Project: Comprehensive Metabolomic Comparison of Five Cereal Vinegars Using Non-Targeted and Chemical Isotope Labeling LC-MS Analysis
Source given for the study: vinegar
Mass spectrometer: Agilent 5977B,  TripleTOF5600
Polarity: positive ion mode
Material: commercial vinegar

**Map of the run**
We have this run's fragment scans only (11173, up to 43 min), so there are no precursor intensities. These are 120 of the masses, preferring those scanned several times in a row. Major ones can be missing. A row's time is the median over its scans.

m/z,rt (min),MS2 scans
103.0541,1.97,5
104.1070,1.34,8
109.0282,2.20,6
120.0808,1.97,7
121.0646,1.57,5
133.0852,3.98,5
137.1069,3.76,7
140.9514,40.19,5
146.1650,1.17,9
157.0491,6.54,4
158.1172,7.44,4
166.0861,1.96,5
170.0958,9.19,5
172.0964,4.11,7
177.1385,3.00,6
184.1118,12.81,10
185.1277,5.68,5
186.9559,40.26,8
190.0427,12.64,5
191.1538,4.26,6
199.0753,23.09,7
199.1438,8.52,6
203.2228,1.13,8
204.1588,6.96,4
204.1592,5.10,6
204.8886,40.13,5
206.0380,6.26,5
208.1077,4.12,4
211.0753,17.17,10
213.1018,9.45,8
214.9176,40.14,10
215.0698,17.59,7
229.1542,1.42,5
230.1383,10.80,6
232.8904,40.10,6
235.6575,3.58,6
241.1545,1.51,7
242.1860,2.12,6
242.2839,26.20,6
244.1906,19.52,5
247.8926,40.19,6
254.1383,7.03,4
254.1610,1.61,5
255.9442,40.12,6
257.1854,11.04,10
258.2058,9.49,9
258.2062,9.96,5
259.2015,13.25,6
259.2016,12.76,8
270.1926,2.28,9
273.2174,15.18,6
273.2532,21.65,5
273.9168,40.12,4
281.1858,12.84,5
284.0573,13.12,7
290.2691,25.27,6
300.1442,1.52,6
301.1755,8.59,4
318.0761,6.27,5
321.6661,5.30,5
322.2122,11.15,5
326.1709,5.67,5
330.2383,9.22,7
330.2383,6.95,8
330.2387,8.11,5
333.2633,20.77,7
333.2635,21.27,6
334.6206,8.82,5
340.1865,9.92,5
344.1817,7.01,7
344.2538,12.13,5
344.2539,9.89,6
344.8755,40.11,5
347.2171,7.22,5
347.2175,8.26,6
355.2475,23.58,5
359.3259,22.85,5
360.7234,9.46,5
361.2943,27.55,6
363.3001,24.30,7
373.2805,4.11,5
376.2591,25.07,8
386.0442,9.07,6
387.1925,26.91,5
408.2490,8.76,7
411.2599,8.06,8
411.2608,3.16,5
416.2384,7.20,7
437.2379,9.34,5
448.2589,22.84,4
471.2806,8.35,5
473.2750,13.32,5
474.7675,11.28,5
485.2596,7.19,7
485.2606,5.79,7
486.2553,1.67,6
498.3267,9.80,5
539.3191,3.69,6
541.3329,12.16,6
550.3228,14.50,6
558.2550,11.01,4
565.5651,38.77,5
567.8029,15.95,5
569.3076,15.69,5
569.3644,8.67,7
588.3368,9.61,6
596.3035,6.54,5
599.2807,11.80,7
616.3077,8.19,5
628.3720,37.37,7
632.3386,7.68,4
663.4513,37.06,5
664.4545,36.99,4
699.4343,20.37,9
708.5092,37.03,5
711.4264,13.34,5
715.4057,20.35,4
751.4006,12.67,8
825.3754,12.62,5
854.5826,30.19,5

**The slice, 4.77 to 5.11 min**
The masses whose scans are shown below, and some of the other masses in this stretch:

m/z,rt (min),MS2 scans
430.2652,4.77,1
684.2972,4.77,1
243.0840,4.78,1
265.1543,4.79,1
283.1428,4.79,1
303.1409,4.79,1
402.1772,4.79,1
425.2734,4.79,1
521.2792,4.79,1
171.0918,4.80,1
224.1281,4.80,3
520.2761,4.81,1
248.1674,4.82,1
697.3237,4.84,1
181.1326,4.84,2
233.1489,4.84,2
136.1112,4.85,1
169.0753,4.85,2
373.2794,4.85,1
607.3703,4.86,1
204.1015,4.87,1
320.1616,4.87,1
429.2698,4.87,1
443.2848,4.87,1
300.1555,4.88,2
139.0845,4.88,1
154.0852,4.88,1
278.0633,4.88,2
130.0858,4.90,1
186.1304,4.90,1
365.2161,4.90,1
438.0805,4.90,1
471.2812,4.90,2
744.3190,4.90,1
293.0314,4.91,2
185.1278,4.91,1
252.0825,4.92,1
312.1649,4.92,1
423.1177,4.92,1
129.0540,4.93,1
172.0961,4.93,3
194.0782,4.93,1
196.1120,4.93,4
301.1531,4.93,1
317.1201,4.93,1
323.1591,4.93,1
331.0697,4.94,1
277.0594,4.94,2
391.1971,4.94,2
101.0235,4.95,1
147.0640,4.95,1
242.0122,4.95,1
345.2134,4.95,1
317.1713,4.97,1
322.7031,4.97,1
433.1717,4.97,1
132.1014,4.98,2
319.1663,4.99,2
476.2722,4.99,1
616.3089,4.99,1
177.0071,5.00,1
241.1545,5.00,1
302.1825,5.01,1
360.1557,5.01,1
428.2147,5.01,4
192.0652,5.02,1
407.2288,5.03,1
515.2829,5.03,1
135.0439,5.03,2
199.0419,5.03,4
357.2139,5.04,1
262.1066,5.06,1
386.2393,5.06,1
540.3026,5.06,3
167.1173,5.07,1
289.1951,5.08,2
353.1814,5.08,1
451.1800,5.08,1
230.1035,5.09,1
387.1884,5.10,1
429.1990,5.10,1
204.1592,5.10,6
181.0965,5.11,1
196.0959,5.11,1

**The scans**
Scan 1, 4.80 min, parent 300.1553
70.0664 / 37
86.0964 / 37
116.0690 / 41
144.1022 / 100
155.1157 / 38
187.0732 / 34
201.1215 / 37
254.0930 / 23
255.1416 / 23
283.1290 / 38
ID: Best ion formula, uncertain: C13H22N3O5+. This scan alone may not settle the call.
Annotated peaks:
283.1290 C13H19N2O5+
187.0732 C10H9N3O+•
144.1022 C7H14NO2+
86.0964 C5H12N+
70.0664 C4H8N+

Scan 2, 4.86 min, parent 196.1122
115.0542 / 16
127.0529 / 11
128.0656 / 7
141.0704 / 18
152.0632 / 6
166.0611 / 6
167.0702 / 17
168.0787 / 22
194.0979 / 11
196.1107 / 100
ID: Fragments with one fitting formula: 141.0704 C11H9+, 115.0542 C9H7+. No formula scored well. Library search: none.

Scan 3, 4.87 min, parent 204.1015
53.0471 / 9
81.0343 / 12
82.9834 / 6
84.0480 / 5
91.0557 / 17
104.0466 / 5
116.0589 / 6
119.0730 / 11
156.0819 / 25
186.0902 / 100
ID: Best ion formula, uncertain: C12H14NO2+.
Annotated peaks:
186.0902 C12H12NO+
156.0819 C11H10N+
119.0730 C8H9N+•
81.0343 C5H5O+

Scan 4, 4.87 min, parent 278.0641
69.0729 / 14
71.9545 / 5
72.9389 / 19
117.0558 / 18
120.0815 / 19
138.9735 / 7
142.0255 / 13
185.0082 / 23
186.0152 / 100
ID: Fragments with one fitting formula: 120.0815 C8H10N+. Often a marker: 120.0815 (phenylalanine immonium); isomers are possible. Tentative formulas, best first: C13H12NO6+ 0.62. The first would be C13H11NO6 as [M+H]+. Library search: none.

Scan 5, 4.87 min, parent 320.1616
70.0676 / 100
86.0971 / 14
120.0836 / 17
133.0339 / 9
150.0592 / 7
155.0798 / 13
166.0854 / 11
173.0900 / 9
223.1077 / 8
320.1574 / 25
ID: Fragments with one fitting formula: 86.0971 C5H12N+. No formula scored well. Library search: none.

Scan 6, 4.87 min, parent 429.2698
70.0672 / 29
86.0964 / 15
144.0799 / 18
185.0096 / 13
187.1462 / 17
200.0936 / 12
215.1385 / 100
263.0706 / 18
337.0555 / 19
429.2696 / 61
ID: Best ion formula, uncertain: C20H37N4O6+.
Annotated peaks:
429.2696 C20H37N4O6+ precursor
215.1385 C10H19N2O3+
200.0936 C12H12N2O+•
185.0096 C7H5O6+
144.0799 C10H10N+
86.0964 C5H12N+

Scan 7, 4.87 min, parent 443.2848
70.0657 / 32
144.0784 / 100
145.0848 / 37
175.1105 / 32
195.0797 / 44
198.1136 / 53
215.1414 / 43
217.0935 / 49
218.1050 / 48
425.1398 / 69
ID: Best ion formula, uncertain: C21H39N4O6+. This ion alone may not settle the call.
Annotated peaks:
218.1050 C12H14N2O2+•
217.0935 C7H13N4O4+
215.1414 C13H17N3+•
198.1136 C10H16NO3+
195.0797 C14H11O+
175.1105 C10H13N3+•
70.0657 C4H8N+

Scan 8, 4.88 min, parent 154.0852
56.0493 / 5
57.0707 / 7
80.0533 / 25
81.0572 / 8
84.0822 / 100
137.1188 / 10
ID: The ion is C8H12NO2+. This ion alone may not settle the call.

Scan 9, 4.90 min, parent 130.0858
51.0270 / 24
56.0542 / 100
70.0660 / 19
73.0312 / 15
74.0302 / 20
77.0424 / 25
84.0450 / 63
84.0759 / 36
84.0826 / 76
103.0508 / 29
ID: C6H12NO2+; most likely C6H11NO2 as [M+H]+. No structure assigned.

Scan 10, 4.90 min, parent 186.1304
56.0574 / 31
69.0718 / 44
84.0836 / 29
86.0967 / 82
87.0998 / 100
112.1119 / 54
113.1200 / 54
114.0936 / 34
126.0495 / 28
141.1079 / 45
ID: Fragments with one fitting formula: 112.1119 C7H14N+, 86.0967 C5H12N+. Often a marker: 86.0967 (leucine or isoleucine immonium); isomers are possible. No formula scored well. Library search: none.

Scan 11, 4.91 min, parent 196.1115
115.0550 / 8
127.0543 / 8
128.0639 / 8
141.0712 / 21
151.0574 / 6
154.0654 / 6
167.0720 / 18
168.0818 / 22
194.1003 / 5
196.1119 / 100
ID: C14H14N+; most likely C14H13N as [M+H]+. No structure assigned.
Annotated peaks:
196.1119 C14H14N+ precursor
168.0818 C12H10N+
167.0720 C12H9N+•
154.0654 C11H8N+
141.0712 C11H9+
127.0543 C10H7+
115.0550 C9H7+

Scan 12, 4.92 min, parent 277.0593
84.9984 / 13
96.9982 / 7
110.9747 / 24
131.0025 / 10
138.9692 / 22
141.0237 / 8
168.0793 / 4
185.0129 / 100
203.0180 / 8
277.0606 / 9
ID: Reads as metal adduct ion.

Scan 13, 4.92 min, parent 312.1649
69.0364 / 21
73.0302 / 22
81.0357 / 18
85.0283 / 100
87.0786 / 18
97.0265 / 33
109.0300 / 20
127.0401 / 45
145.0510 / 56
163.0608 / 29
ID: Fragments with one fitting formula: 85.0283 C4H5O2+. No formula scored well. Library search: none.

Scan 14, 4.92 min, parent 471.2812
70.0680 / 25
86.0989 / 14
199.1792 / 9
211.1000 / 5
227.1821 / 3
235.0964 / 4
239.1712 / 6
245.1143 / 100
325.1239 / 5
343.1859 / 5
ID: Best ion formula, uncertain: C22H39N4O7+. The call may need more than this one scan.
Annotated peaks:
343.1859 C16H27N2O6+
245.1143 C10H17N2O5+
239.1712 C8H23N4O4+

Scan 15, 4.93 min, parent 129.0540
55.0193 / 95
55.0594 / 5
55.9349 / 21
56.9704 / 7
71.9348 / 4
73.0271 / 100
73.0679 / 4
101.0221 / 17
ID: The ion is C6H9O3+. This ion alone may not settle the call.

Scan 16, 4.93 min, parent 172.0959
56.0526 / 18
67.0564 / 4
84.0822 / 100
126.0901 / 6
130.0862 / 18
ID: Best ion formula, uncertain: C8H14NO3+. The call may need more than this one scan.

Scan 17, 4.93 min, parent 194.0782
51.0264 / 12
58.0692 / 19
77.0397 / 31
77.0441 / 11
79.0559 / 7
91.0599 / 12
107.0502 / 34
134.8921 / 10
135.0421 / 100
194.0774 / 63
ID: C8H13NNaO3+; most likely C8H13NO3 as [M+Na]+. No structure assigned. This ion alone may not settle the call.
Annotated peaks:
194.0774 C8H13NNaO3+ precursor
135.0421 C6H8NaO2+
107.0502 C7H7O+
77.0397 C6H5+

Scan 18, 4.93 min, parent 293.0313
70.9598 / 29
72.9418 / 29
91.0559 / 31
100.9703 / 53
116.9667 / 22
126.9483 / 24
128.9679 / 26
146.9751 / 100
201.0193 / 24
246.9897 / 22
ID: Neutral losses: C2H6O to 246.9897, C6H10O4 to 146.9751. No formula scored well. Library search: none.

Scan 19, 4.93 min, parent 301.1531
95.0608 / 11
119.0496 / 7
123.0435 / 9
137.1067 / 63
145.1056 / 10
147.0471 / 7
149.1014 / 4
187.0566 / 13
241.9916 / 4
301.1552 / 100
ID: Fragments with one fitting formula: 95.0608 C5H7N2+. No formula scored well. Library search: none.

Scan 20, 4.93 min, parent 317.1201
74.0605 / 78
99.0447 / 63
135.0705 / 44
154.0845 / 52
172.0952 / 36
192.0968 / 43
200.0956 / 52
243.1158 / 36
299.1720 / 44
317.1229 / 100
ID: Fragments with one fitting formula: 99.0447 C5H7O2+, 74.0605 C3H8NO+. No formula scored well. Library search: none.

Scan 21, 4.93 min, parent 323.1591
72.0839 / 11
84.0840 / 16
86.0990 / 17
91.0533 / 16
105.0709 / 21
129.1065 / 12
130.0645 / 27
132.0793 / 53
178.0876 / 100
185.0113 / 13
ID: Fragments with one fitting formula: 105.0709 C8H9+. Tentative formulas, best first: C16H23N2O5+ 0.23. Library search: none.

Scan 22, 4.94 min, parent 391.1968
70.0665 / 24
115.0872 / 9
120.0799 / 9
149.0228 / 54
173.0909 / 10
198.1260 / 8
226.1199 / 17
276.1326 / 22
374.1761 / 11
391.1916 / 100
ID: Fragments with one fitting formula: 115.0872 C5H11N2O+. No formula scored well. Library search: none.

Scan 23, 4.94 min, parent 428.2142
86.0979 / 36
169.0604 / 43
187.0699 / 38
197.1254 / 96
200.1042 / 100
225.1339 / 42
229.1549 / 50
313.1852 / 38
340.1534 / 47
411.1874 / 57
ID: Neutral losses: NH3 to 411.1874, C8H13NO5 to 225.1339. No formula scored well. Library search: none.

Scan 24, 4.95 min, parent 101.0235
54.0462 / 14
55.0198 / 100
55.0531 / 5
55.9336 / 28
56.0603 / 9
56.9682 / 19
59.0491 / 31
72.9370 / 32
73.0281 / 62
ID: The ion is C4H5O3+. May be an in-source fragment.

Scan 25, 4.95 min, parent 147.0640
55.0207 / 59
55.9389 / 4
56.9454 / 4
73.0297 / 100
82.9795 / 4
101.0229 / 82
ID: C6H11O4+; most likely C6H10O4 as [M+H]+. No structure assigned.
Ranked candidates for C6H10O4 [M+H]+:
4-Ethoxy-4-oxobutanoic acid, CCOC(=O)CCC(=O)O (49%)
other (51%)
Annotated peaks:
101.0229 C4H5O3+
73.0297 C3H5O2+

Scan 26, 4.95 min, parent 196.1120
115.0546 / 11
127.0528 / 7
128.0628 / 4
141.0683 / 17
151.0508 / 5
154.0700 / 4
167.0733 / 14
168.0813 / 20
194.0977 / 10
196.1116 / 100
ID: Best ion formula, uncertain: C14H14N+. The call may need more than this one scan.
Annotated peaks:
196.1116 C14H14N+ precursor
168.0813 C12H10N+
167.0733 C12H9N+•
128.0628 C10H8+•
115.0546 C9H7+

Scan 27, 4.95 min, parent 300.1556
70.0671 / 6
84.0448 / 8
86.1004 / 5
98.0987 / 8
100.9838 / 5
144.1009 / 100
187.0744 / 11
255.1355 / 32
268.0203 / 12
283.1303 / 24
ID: C13H22N3O5+; most likely C13H21N3O5 as [M+H]+. No structure assigned.
Annotated peaks:
283.1303 C13H19N2O5+
255.1355 C12H19N2O4+
144.1009 C7H14NO2+
84.0448 C4H6NO+

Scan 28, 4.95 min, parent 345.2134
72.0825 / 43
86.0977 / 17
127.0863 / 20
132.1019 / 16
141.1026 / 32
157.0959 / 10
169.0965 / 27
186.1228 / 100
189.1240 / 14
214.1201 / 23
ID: C15H29N4O5+; most likely C15H28N4O5 as [M+H]+. No structure assigned.
Ranked candidates for C15H28N4O5 [M+H]+:
Asn-Val-Ile, CCC(C)C(NC(=O)C(NC(=O)C(N)CC(N)=O)C(C)C)C(=O)O (11%)
Asn-Val-Leu, CC(C)CC(NC(=O)C(NC(=O)C(N)CC(N)=O)C(C)C)C(=O)O (5%)
other (84%)
Annotated peaks:
189.1240 C8H17N2O3+
186.1228 C8H16N3O2+
169.0965 C8H13N2O2+
141.1026 C7H13N2O+
132.1019 C6H14NO2+
127.0863 C6H11N2O+
86.0977 C5H12N+

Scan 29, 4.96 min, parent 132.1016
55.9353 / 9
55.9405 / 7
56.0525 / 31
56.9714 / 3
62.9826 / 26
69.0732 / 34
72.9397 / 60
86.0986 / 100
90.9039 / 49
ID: Best ion formula, uncertain: C6H14NO2+. The call may need more than this one scan. Much of the strong signal is not assigned to this ion.

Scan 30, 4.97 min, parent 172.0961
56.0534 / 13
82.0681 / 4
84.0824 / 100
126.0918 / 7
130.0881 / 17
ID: Best ion formula, uncertain: C8H14NO3+. The call may need more than this one scan. Much of the strong signal is not assigned to this ion.

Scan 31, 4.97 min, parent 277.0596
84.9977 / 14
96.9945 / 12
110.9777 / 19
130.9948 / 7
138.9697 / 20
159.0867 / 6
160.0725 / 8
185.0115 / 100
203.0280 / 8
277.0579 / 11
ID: Reads as metal adduct ion.

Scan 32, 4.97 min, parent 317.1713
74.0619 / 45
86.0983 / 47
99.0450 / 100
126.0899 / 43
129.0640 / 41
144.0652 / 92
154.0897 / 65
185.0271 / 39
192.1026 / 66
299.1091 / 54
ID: Fragments with one fitting formula: 144.0652 C6H10NO3+, 99.0450 C5H7O2+. No formula scored well. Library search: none.

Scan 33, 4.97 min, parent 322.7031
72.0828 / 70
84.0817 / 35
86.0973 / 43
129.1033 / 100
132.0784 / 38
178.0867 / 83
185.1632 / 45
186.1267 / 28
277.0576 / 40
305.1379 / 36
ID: Fragments with one fitting formula: 86.0973 C5H12N+, 84.0817 C5H10N+. Often a marker: 86.0973 (leucine or isoleucine immonium), 84.0817 (lysine or pipecolate immonium); isomers are possible. No formula scored well. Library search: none.

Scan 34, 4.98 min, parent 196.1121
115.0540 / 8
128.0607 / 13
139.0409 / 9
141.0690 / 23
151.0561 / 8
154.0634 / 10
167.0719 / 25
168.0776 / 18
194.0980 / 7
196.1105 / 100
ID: Neutral losses: C2H7N to 151.0561. Fragments with one fitting formula: 115.0540 C9H7+. No formula scored well. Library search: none.

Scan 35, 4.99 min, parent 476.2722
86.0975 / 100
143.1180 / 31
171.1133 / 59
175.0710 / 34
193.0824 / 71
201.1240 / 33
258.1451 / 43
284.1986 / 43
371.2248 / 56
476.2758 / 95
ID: C20H38N5O8+; most likely C20H37N5O8 as [M+H]+. No structure assigned.
Annotated peaks:
476.2758 C20H38N5O8+ precursor
258.1451 C11H20N3O4+
201.1240 C9H17N2O3+
193.0824 C6H13N2O5+
175.0710 C6H11N2O4+
171.1133 C8H15N2O2+
143.1180 C7H15N2O+
86.0975 C5H12N+

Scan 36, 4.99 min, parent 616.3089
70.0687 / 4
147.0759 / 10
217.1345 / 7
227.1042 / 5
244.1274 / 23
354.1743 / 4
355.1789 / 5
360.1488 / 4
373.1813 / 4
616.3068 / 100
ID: Fragments with one fitting formula: 147.0759 C5H11N2O3+. No formula scored well. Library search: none.

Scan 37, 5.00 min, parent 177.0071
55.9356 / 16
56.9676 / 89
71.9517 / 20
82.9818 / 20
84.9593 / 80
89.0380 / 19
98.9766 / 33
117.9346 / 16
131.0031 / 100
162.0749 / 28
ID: Reads as inorganic or metal-containing ion.

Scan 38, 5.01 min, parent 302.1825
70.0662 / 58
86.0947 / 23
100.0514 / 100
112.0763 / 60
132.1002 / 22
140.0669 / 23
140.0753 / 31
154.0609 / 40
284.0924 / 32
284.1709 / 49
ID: Fragments with one fitting formula: 70.0662 C4H8N+. Often a marker: 70.0662 (proline immonium); isomers are possible. No formula scored well. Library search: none.

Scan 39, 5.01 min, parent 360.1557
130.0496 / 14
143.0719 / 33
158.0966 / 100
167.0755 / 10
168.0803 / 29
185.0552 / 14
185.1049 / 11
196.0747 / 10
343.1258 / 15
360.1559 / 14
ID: C18H22N3O5+; most likely C18H21N3O5 as [M+H]+. No structure assigned. Class: Carboxylic acids and derivatives.
Ranked candidates for C18H21N3O5 [M+H]+:
CC1NC(C(=O)NC(CCC(=O)O)C(=O)O)Cc2c1[nH]c1ccccc21 (in silico) (10%)
other (90%)
Annotated peaks:
360.1559 C18H22N3O5+ precursor
196.0747 C13H10NO+
185.0552 C7H9N2O4+
168.0803 C12H10N+
158.0966 C11H12N+
130.0496 C5H8NO3+

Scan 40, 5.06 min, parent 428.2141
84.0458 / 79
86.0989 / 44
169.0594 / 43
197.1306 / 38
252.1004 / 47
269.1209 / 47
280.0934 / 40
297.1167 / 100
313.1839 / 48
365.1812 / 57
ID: The ion is C21H31N3NaO5+. This ion alone may not settle the call.

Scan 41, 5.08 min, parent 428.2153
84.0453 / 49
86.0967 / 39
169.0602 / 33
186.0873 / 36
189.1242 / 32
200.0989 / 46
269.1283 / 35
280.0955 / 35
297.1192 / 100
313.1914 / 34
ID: The ion is C21H31N3NaO5+. This ion alone may not settle the call.
Annotated peaks:
297.1192 C15H18N2NaO3+
280.0955 C15H15NNaO3+
186.0873 C7H12N3O3+
169.0602 C7H9N2O3+
86.0967 C5H12N+
84.0453 C4H6NO+

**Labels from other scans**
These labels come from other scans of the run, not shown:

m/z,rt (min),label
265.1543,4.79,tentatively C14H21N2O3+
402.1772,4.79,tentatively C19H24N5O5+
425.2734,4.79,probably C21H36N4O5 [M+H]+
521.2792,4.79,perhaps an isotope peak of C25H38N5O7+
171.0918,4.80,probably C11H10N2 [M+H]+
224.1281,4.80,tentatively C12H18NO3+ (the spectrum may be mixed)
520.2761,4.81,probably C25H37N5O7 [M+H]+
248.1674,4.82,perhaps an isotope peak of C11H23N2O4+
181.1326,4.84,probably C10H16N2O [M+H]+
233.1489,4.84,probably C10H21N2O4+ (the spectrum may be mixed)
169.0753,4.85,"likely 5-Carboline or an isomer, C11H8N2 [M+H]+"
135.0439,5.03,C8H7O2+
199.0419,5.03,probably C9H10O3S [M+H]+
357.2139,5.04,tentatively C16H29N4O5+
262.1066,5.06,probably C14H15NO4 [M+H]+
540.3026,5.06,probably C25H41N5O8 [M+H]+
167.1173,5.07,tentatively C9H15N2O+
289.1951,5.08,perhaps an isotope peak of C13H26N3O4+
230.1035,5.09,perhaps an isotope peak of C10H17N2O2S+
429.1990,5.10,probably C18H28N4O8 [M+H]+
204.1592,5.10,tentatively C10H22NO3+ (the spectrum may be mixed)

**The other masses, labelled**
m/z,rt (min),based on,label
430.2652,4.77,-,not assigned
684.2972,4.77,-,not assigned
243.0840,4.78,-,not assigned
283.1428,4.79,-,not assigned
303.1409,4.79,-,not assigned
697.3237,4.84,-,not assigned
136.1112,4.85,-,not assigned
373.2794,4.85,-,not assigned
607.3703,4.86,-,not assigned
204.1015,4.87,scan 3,tentatively C12H14NO2+
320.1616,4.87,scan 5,not assigned
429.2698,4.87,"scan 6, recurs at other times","tentatively C20H37N4O6+ (perhaps background, or a peak's tail)"
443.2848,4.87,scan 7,tentatively C21H39N4O6+
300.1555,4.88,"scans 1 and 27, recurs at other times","probably C13H21N3O5 [M+H]+ (perhaps background, or a peak's tail)"
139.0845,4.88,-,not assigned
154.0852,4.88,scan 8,probably C8H12NO2+
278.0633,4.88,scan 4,not assigned
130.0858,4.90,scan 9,probably C6H11NO2 [M+H]+
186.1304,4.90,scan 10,not assigned
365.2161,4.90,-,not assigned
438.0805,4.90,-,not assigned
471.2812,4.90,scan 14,tentatively C22H39N4O7+
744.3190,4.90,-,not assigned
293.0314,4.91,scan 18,not assigned
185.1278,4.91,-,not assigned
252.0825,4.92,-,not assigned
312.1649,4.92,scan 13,not assigned
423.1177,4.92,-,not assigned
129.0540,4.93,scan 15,probably C6H9O3+
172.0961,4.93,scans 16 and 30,tentatively C8H14NO3+
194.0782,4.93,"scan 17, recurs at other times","probably C8H13NO3 [M+Na]+ (perhaps background, or a peak's tail)"
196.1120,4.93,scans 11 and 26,probably C14H13N [M+H]+
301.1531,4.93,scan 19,not assigned
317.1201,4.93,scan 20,not assigned
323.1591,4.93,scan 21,not assigned
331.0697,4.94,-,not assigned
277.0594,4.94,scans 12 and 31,probably a metal adduct ion
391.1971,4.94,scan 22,not assigned
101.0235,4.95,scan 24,probably C4H5O3+
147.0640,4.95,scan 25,probably C6H10O4 [M+H]+
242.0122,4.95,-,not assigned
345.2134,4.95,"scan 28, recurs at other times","probably C15H28N4O5 [M+H]+ (perhaps background, or a peak's tail)"
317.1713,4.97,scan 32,not assigned
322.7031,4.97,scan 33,not assigned
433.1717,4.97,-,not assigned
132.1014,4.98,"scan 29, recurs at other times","tentatively C6H14NO2+ (the spectrum may be mixed) (perhaps background, or a peak's tail)"
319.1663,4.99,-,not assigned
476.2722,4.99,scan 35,probably C20H37N5O8 [M+H]+
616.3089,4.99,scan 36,not assigned
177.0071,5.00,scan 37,probably an inorganic or metal-containing ion
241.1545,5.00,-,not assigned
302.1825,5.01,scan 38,not assigned
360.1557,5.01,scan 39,probably C18H21N3O5 [M+H]+
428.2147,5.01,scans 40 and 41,probably C21H31N3NaO5+
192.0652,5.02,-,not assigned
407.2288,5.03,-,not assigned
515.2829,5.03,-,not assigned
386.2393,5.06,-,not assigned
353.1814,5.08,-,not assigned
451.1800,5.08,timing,probably [M+Na]+ of the molecule that gives 429.1990 (C18H28N4O8)
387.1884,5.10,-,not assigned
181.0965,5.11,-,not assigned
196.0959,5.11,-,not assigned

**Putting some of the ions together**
- At 5.10 min, 2 masses probably come from one molecule, C18H28N4O8: 429.1990 [M+H]+ and 451.1800 [M+Na]+.